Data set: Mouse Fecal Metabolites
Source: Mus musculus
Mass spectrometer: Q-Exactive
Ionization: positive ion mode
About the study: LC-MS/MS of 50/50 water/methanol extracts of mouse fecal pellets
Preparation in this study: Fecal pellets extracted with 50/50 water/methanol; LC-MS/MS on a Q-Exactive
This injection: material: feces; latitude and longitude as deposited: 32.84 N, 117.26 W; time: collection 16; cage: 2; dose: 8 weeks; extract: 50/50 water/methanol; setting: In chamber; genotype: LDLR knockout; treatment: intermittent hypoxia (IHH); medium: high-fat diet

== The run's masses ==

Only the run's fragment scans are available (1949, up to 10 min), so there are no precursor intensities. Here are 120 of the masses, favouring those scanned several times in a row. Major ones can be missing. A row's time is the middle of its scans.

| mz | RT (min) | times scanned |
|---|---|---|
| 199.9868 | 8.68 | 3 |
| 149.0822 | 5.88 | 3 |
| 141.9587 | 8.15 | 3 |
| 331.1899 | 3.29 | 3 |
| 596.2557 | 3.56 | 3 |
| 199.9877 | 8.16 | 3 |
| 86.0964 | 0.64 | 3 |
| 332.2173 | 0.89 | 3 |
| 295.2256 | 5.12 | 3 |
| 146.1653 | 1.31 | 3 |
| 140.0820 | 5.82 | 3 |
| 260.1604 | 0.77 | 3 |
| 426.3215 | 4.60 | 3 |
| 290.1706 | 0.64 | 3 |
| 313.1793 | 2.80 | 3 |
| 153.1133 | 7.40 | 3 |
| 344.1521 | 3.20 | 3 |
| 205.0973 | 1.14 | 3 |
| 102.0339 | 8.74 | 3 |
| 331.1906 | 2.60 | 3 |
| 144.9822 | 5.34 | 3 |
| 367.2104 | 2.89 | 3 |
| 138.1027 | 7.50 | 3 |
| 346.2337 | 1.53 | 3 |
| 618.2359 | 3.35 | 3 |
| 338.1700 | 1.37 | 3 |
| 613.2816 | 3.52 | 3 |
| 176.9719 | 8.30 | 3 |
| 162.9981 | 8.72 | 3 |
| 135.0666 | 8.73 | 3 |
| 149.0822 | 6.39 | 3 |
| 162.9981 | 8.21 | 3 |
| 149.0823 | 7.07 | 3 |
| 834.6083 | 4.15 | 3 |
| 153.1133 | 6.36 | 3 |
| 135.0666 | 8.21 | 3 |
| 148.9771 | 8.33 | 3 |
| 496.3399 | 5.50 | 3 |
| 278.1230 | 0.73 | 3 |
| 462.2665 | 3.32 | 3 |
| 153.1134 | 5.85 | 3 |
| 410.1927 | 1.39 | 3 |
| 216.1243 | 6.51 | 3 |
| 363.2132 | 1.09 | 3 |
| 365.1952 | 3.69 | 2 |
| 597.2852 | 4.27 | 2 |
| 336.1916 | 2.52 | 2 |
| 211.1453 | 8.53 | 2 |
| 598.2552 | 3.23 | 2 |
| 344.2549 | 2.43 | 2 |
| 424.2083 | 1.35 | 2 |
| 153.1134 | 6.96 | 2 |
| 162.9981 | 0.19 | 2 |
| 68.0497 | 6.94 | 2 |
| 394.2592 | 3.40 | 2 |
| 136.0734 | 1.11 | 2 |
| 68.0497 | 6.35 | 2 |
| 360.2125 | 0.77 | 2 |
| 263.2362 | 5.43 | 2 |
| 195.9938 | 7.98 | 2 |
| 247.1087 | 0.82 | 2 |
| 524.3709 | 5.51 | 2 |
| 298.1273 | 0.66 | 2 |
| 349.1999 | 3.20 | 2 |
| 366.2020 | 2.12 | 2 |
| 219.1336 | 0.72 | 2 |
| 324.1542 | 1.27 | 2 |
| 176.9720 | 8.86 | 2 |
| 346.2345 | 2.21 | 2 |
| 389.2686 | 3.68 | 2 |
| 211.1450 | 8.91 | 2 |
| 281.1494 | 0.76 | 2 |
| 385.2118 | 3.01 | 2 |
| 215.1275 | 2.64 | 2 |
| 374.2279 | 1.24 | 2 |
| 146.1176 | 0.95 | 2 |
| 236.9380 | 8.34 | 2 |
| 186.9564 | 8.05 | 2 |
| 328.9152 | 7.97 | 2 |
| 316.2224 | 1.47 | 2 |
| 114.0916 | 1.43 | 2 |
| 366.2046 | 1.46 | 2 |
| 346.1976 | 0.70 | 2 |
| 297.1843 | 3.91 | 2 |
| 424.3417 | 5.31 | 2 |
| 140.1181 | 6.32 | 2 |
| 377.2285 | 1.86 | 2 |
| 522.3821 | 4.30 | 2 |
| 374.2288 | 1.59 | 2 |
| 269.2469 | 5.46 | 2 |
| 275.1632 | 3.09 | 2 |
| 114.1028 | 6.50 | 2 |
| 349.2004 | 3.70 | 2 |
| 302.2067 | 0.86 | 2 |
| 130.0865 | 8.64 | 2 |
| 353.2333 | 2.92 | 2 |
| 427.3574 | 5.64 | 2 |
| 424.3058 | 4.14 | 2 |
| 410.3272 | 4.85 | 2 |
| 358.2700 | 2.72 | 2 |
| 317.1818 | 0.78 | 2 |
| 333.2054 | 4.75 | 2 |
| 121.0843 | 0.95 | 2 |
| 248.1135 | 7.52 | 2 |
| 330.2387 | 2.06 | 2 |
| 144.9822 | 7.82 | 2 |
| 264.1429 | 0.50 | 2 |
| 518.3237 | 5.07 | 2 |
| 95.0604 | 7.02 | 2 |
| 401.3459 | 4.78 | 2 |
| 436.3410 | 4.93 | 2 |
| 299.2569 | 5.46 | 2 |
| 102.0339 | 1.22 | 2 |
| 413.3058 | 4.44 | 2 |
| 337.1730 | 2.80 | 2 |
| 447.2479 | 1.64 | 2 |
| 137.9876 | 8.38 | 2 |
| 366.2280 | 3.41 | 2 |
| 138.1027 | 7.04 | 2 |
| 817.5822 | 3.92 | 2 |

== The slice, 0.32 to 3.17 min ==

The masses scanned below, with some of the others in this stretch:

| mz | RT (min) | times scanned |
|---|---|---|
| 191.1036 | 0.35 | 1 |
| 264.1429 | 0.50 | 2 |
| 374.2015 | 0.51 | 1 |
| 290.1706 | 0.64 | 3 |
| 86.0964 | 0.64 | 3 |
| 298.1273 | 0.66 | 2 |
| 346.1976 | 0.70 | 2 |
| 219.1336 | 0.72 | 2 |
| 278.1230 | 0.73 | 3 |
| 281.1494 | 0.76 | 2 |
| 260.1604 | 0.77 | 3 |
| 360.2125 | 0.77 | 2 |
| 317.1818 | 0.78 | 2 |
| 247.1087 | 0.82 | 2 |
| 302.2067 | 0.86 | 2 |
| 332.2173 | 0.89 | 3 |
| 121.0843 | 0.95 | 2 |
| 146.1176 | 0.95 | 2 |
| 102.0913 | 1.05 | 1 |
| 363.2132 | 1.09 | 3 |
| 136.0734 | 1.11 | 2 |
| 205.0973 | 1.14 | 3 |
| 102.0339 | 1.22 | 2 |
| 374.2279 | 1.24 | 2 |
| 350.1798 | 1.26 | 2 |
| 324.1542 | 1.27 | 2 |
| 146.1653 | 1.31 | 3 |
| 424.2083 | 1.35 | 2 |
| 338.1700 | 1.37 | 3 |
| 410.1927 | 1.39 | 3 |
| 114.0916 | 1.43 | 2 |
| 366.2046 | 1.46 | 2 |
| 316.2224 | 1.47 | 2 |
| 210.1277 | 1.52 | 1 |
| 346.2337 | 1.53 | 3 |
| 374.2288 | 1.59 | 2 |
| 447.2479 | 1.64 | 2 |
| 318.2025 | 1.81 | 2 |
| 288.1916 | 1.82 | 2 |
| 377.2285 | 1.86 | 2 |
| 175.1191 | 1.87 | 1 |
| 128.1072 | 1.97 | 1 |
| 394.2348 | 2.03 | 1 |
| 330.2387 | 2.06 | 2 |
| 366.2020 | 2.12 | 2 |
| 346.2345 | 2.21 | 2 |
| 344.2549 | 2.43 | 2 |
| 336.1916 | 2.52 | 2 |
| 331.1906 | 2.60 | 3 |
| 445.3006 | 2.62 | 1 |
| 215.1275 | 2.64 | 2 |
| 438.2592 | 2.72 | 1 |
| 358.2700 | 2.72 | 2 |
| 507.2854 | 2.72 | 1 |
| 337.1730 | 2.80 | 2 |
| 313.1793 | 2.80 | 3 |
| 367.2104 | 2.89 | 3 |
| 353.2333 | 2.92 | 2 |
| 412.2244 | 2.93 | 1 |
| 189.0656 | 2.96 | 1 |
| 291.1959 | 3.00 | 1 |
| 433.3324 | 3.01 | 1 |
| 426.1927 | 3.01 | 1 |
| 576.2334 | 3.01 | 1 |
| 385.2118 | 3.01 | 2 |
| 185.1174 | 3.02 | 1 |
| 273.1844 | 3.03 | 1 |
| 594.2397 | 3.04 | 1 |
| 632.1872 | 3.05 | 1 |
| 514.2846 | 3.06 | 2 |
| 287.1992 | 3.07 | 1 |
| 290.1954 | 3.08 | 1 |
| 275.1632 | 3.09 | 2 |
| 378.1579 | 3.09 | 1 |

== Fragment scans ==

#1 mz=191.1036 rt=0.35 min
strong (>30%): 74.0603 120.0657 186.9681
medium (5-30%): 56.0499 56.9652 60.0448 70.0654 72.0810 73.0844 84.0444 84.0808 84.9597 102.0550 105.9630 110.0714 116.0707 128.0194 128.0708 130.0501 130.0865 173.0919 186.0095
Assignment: C7H15N2O4+; most likely C7H14N2O4 as [M+H]+. No structure assigned.
Ranked candidates for C7H14N2O4 [M+H]+: alanyl-threonine, CC(N)C(=O)NC(C(=O)O)C(C)O 34%; something else 66%

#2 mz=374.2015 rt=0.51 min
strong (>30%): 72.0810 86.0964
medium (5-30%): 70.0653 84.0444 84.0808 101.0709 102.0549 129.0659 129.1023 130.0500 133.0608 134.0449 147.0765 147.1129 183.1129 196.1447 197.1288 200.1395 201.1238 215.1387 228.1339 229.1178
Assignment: C15H28N5O6+; most likely C15H27N5O6 as [M+H]+. No structure assigned.

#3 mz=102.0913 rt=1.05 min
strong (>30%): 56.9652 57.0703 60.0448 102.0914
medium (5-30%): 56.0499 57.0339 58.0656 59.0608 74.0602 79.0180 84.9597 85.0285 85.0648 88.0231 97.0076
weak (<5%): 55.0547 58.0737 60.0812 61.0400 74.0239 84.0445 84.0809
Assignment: Composition C5H12NO+; not identified further.

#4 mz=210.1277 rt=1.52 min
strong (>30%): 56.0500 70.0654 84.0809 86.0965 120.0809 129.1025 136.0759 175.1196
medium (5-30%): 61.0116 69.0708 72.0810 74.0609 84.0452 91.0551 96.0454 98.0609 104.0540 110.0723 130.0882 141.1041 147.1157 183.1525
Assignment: Candidate ion formulas, none certain: C15H16N+, score 0.82. If right, neutral C15H15N, [M+H]+. Low-mass fragments fit 86.0965 C5H12N+, 72.0810 C4H10N+, 69.0708 C5H9+, 56.0500 C3H6N+. Commonly read as 86.0965 (leucine or isoleucine immonium), though other structures fit.

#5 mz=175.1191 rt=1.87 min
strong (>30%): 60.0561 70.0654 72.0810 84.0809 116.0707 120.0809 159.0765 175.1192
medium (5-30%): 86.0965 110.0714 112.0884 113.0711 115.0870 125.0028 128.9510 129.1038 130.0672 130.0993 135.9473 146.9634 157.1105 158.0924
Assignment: Likely Arginine, NC(N)=NCCCC(N)C(=O)O (C6H14N4O2, [M+H]+). Likely class: Carboxylic acids and derivatives.
Ranked candidates for C6H14N4O2 [M+H]+: Arginine, NC(N)=NCCCC(N)C(=O)O 85%; something else 15%

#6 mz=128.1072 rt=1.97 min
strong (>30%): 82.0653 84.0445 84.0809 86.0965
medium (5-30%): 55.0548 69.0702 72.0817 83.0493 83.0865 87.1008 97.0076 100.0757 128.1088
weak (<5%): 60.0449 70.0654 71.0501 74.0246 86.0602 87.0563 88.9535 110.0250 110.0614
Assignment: Composition C7H14NO+; not identified further.
Ranked candidates: 1-acetylpiperidine, CC(=O)N1CCCCC1 as [M+H]+ 18%; 3-Amino-5-methylhexanoic acid, CC(C)CC(N)CC(=O)O as [M+H-H2O]+ 4%; something else 78%

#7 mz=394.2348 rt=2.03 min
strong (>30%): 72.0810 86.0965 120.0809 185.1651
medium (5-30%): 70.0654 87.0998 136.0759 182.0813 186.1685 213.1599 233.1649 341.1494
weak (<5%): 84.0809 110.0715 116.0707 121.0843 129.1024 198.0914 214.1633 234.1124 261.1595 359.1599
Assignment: C20H32N3O5+; most likely C20H31N3O5 as [M+H]+. No structure assigned. Likely class: Polypeptides.
Ranked candidates for C20H31N3O5 [M+H]+: Ile-Val-Tyr, CCC(C)C(N)C(=O)NC(C(=O)NC(Cc1ccc(O)cc1)C(=O)O)C(C)C 6%; Val-Ile-Tyr, CCC(C)C(NC(=O)C(N)C(C)C)C(=O)NC(Cc1ccc(O)cc1)C(=O)O 5%; something else 89%

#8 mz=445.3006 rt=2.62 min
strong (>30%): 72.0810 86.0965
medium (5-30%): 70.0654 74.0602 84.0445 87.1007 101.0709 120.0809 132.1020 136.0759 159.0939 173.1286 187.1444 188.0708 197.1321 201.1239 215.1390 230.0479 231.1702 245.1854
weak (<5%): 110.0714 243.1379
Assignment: C21H41N4O6+; most likely C21H40N4O6 as [M+H]+. No structure assigned.

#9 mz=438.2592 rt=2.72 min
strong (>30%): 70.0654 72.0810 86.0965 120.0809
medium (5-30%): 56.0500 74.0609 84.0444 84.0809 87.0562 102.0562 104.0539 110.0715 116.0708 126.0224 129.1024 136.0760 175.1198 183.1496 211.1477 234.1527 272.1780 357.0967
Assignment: Candidate ion formulas, none certain: C22H36N3O6+, score 0.14. Low-mass fragments fit 120.0809 C8H10N+, 116.0708 C5H10NO2+, 86.0965 C5H12N+, 72.0810 C4H10N+, 70.0654 C4H8N+. Commonly read as 120.0809 (phenylalanine immonium), 86.0965 (leucine or isoleucine immonium), 70.0654 (proline immonium), though other structures fit.

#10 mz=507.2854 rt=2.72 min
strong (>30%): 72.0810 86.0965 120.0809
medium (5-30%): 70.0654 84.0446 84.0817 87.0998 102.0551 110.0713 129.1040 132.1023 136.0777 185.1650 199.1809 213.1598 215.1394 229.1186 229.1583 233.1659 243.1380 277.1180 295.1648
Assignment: C25H39N4O7+; most likely C25H38N4O7 as [M+H]+. No structure assigned.

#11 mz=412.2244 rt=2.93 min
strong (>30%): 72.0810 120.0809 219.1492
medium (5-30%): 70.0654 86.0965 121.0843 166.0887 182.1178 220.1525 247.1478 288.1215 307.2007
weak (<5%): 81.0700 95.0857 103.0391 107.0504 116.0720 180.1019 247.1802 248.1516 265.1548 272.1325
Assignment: C23H30N3O4+; most likely C23H29N3O4 as [M+H]+. No structure assigned.
Ranked candidates for C23H29N3O4 [M+H]+: Val-Phe-Phe, CC(C)C(N)C(=O)NC(Cc1ccccc1)C(=O)NC(Cc1ccccc1)C(=O)O 8%; Phe-Val-Phe, CC(C)C(NC(=O)C(N)Cc1ccccc1)C(=O)NC(Cc1ccccc1)C(=O)O 4%; something else 88%

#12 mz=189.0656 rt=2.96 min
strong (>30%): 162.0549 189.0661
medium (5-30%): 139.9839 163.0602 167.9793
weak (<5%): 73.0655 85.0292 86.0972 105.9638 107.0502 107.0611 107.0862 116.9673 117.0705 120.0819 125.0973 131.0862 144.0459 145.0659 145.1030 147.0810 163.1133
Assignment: C10H9N2O2+; most likely C10H8N2O2 as [M+H]+. No structure assigned.
Ranked candidates for C10H8N2O2 [M+H]+: 4-oxo-1H-quinoline-2-carboxamide, NC(=O)c1cc(=O)c2ccccc2[nH]1 9%; 8-hydroxyquinoline-2-carboxamide, NC(=O)c1ccc2cccc(O)c2n1 7%; something else 84%

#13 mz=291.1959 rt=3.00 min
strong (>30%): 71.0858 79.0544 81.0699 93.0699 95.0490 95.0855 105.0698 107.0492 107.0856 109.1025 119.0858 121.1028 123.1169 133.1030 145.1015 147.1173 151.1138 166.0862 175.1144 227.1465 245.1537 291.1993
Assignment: Mass differences fit C2H6O to 245.1537. Low-mass fragments fit 107.0856 C8H11+, 105.0698 C8H9+, 95.0855 C7H11+, 93.0699 C7H9+, 81.0699 C6H9+.

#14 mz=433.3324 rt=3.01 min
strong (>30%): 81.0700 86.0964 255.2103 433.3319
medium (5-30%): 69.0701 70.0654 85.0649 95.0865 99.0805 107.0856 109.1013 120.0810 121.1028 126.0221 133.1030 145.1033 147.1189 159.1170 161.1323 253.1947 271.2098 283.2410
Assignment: Low-mass fragments fit 109.1013 C8H13+, 95.0865 C7H11+, 86.0964 C5H12N+, 81.0700 C6H9+, 70.0654 C4H8N+. Commonly read as 86.0964 (leucine or isoleucine immonium), 70.0654 (proline immonium), though other structures fit.

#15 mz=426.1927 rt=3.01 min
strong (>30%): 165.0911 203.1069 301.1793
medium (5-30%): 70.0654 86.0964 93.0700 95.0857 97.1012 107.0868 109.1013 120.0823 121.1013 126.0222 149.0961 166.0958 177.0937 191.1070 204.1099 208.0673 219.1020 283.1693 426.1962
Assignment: Best ion formula, uncertain: C21H32NO6S+.

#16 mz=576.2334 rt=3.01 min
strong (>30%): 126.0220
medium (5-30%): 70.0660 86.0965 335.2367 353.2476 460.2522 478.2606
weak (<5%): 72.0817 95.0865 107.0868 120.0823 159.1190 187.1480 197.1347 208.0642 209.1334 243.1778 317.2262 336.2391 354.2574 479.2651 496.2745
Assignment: Low-mass fragments fit 86.0965 C5H12N+, 70.0660 C4H8N+.

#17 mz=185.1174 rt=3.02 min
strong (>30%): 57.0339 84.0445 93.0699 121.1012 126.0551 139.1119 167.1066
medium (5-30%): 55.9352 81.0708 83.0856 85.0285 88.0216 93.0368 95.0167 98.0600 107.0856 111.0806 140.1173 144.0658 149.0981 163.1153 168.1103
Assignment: C10H17O3+; most likely C10H16O3 as [M+H]+. No structure assigned.

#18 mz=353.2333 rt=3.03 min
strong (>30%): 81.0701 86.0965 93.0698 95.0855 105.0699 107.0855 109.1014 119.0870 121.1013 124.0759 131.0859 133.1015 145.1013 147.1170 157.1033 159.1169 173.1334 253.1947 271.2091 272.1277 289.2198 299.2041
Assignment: Low-mass fragments fit 121.1013 C9H13+, 109.1014 C8H13+, 107.0855 C8H11+, 95.0855 C7H11+, 81.0701 C6H9+.

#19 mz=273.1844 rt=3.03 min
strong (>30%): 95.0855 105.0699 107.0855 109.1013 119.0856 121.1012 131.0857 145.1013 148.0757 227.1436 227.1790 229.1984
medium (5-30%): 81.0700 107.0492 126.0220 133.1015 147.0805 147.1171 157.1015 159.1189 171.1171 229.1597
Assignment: Mass differences fit CH2O2 to 227.1790, C2H6O to 227.1436. Low-mass fragments fit 145.1013 C11H13+, 121.1012 C9H13+, 109.1013 C8H13+, 105.0699 C8H9+, 95.0855 C7H11+.

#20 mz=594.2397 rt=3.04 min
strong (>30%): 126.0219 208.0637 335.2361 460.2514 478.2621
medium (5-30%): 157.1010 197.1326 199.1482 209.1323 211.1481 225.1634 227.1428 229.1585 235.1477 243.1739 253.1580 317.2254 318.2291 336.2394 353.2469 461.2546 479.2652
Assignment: C26H44NO10S2+; most likely C26H43NO10S2 as [M+H]+. No structure assigned.

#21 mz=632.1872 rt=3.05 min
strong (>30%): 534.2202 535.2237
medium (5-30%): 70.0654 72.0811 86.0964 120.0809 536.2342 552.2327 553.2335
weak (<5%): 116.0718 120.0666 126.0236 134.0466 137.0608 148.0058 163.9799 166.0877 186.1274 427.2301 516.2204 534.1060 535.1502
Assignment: Mass differences fit SO3 to 552.2327. Low-mass fragments fit 120.0809 C8H10N+, 86.0964 C5H12N+, 72.0811 C4H10N+, 70.0654 C4H8N+. Commonly read as 86.0964 (leucine or isoleucine immonium), though other structures fit.

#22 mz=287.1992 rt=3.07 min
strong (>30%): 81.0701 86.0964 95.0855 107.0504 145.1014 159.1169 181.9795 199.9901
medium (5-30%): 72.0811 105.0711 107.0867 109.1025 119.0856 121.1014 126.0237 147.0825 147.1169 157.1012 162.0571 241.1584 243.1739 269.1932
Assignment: Mass differences fit C2H6O to 241.1584. Low-mass fragments fit 159.1169 C12H15+, 145.1014 C11H13+, 107.0504 C7H7O+, 95.0855 C7H11+, 86.0964 C5H12N+. Commonly read as 86.0964 (leucine or isoleucine immonium), though other structures fit.

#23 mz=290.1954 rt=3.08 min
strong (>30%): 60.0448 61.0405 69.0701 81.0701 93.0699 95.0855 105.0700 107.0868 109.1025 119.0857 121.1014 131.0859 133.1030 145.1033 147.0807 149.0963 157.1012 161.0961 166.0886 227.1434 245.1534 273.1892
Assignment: Best ion formula, uncertain: C14H28NO5+. This scan alone may not settle the call.

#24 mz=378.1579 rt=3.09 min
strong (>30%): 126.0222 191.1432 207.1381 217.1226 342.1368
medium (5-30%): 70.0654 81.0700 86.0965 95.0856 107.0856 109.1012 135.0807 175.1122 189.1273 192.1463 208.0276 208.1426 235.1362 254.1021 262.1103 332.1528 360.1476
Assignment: Best ion formula, uncertain: C16H28NO7S+.

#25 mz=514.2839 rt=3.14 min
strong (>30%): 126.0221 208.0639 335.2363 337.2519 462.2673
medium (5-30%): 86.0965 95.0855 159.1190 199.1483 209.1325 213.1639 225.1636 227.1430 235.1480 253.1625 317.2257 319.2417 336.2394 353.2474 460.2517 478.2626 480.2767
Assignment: Tentatively 7-oxo-taurodeoxycholate, CC(CCC(=O)NCCS(=O)(=O)O)C1CCC2C3C(=O)CC4CC(O)CCC4(C)C3CC(O)C12C (C26H43NO7S, [M+H]+).
Ranked candidates for C26H43NO7S [M+H]+: 7-oxo-taurodeoxycholate, CC(CCC(=O)NCCS(=O)(=O)O)C1CCC2C3C(=O)CC4CC(O)CCC4(C)C3CC(O)C12C 51%; something else 49%

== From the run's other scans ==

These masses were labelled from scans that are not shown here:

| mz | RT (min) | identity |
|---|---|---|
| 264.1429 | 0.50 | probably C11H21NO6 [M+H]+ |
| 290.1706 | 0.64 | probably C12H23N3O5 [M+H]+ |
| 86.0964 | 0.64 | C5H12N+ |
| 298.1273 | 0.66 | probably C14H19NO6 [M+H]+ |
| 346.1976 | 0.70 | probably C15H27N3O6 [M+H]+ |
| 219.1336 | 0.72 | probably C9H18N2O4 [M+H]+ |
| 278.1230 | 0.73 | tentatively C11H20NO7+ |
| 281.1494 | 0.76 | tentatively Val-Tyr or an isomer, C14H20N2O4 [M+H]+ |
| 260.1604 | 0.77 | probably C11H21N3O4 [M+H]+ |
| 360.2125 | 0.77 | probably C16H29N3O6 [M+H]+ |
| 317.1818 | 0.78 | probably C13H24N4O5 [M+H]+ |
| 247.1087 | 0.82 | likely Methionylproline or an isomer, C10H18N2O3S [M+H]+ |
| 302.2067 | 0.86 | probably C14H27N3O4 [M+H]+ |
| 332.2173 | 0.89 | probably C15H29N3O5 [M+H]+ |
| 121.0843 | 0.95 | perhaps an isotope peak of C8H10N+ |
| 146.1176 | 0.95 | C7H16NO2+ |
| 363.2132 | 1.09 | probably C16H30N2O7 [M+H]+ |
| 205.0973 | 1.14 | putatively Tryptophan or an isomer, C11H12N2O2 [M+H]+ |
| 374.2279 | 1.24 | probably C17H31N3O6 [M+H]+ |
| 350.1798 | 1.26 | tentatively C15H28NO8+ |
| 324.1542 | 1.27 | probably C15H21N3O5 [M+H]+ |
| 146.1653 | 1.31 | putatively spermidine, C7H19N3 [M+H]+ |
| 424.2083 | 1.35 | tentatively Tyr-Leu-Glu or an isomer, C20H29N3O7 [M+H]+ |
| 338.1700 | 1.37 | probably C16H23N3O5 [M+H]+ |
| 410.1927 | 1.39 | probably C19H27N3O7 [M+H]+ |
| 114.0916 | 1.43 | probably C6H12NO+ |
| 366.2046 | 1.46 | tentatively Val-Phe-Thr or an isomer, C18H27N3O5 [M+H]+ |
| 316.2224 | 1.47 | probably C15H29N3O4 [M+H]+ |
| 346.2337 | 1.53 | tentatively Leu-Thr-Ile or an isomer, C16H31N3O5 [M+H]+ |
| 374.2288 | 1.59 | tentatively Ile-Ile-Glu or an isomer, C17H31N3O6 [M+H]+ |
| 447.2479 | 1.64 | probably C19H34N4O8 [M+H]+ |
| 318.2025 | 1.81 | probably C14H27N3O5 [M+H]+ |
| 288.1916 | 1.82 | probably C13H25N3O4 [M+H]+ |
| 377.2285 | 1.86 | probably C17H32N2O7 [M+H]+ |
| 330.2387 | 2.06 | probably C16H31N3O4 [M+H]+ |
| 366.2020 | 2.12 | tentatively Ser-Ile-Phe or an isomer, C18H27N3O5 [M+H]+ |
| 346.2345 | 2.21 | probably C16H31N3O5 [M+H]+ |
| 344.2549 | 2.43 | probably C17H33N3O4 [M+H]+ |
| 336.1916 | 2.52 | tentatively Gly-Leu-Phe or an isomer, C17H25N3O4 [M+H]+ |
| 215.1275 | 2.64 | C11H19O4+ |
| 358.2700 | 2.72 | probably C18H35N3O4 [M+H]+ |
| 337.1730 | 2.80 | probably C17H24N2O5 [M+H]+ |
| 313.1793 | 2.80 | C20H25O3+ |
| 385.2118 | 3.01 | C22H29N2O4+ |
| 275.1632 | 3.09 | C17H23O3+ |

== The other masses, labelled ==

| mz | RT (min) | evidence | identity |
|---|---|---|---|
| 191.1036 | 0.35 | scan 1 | probably C7H14N2O4 [M+H]+ |
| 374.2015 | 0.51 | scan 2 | probably C15H27N5O6 [M+H]+ |
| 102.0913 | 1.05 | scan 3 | C5H12NO+ |
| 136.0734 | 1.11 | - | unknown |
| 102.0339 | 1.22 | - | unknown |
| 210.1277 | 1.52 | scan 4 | unknown |
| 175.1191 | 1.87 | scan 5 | likely Arginine, C6H14N4O2 [M+H]+ |
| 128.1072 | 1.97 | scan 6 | C7H14NO+ |
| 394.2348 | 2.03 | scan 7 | probably C20H31N3O5 [M+H]+ |
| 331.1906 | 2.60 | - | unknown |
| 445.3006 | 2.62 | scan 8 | probably C21H40N4O6 [M+H]+ |
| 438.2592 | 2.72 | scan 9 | unknown |
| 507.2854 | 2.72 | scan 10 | probably C25H38N4O7 [M+H]+ |
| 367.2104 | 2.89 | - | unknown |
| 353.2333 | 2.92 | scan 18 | unknown |
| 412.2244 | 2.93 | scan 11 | probably C23H29N3O4 [M+H]+ |
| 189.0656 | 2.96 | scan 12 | probably C10H8N2O2 [M+H]+ |
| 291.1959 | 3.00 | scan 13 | unknown |
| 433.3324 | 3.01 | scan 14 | unknown |
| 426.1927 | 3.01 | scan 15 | tentatively C21H32NO6S+ |
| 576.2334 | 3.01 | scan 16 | unknown |
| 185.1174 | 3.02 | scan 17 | probably C10H16O3 [M+H]+ |
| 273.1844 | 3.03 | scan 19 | unknown |
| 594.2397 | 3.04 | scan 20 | probably C26H43NO10S2 [M+H]+ |
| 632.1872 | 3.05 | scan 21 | unknown |
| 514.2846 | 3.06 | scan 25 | tentatively 7-oxo-taurodeoxycholate, C26H43NO7S [M+H]+ |
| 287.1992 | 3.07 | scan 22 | unknown |
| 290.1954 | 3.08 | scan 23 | tentatively C14H28NO5+ |
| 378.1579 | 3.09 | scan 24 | tentatively C16H28NO7S+ |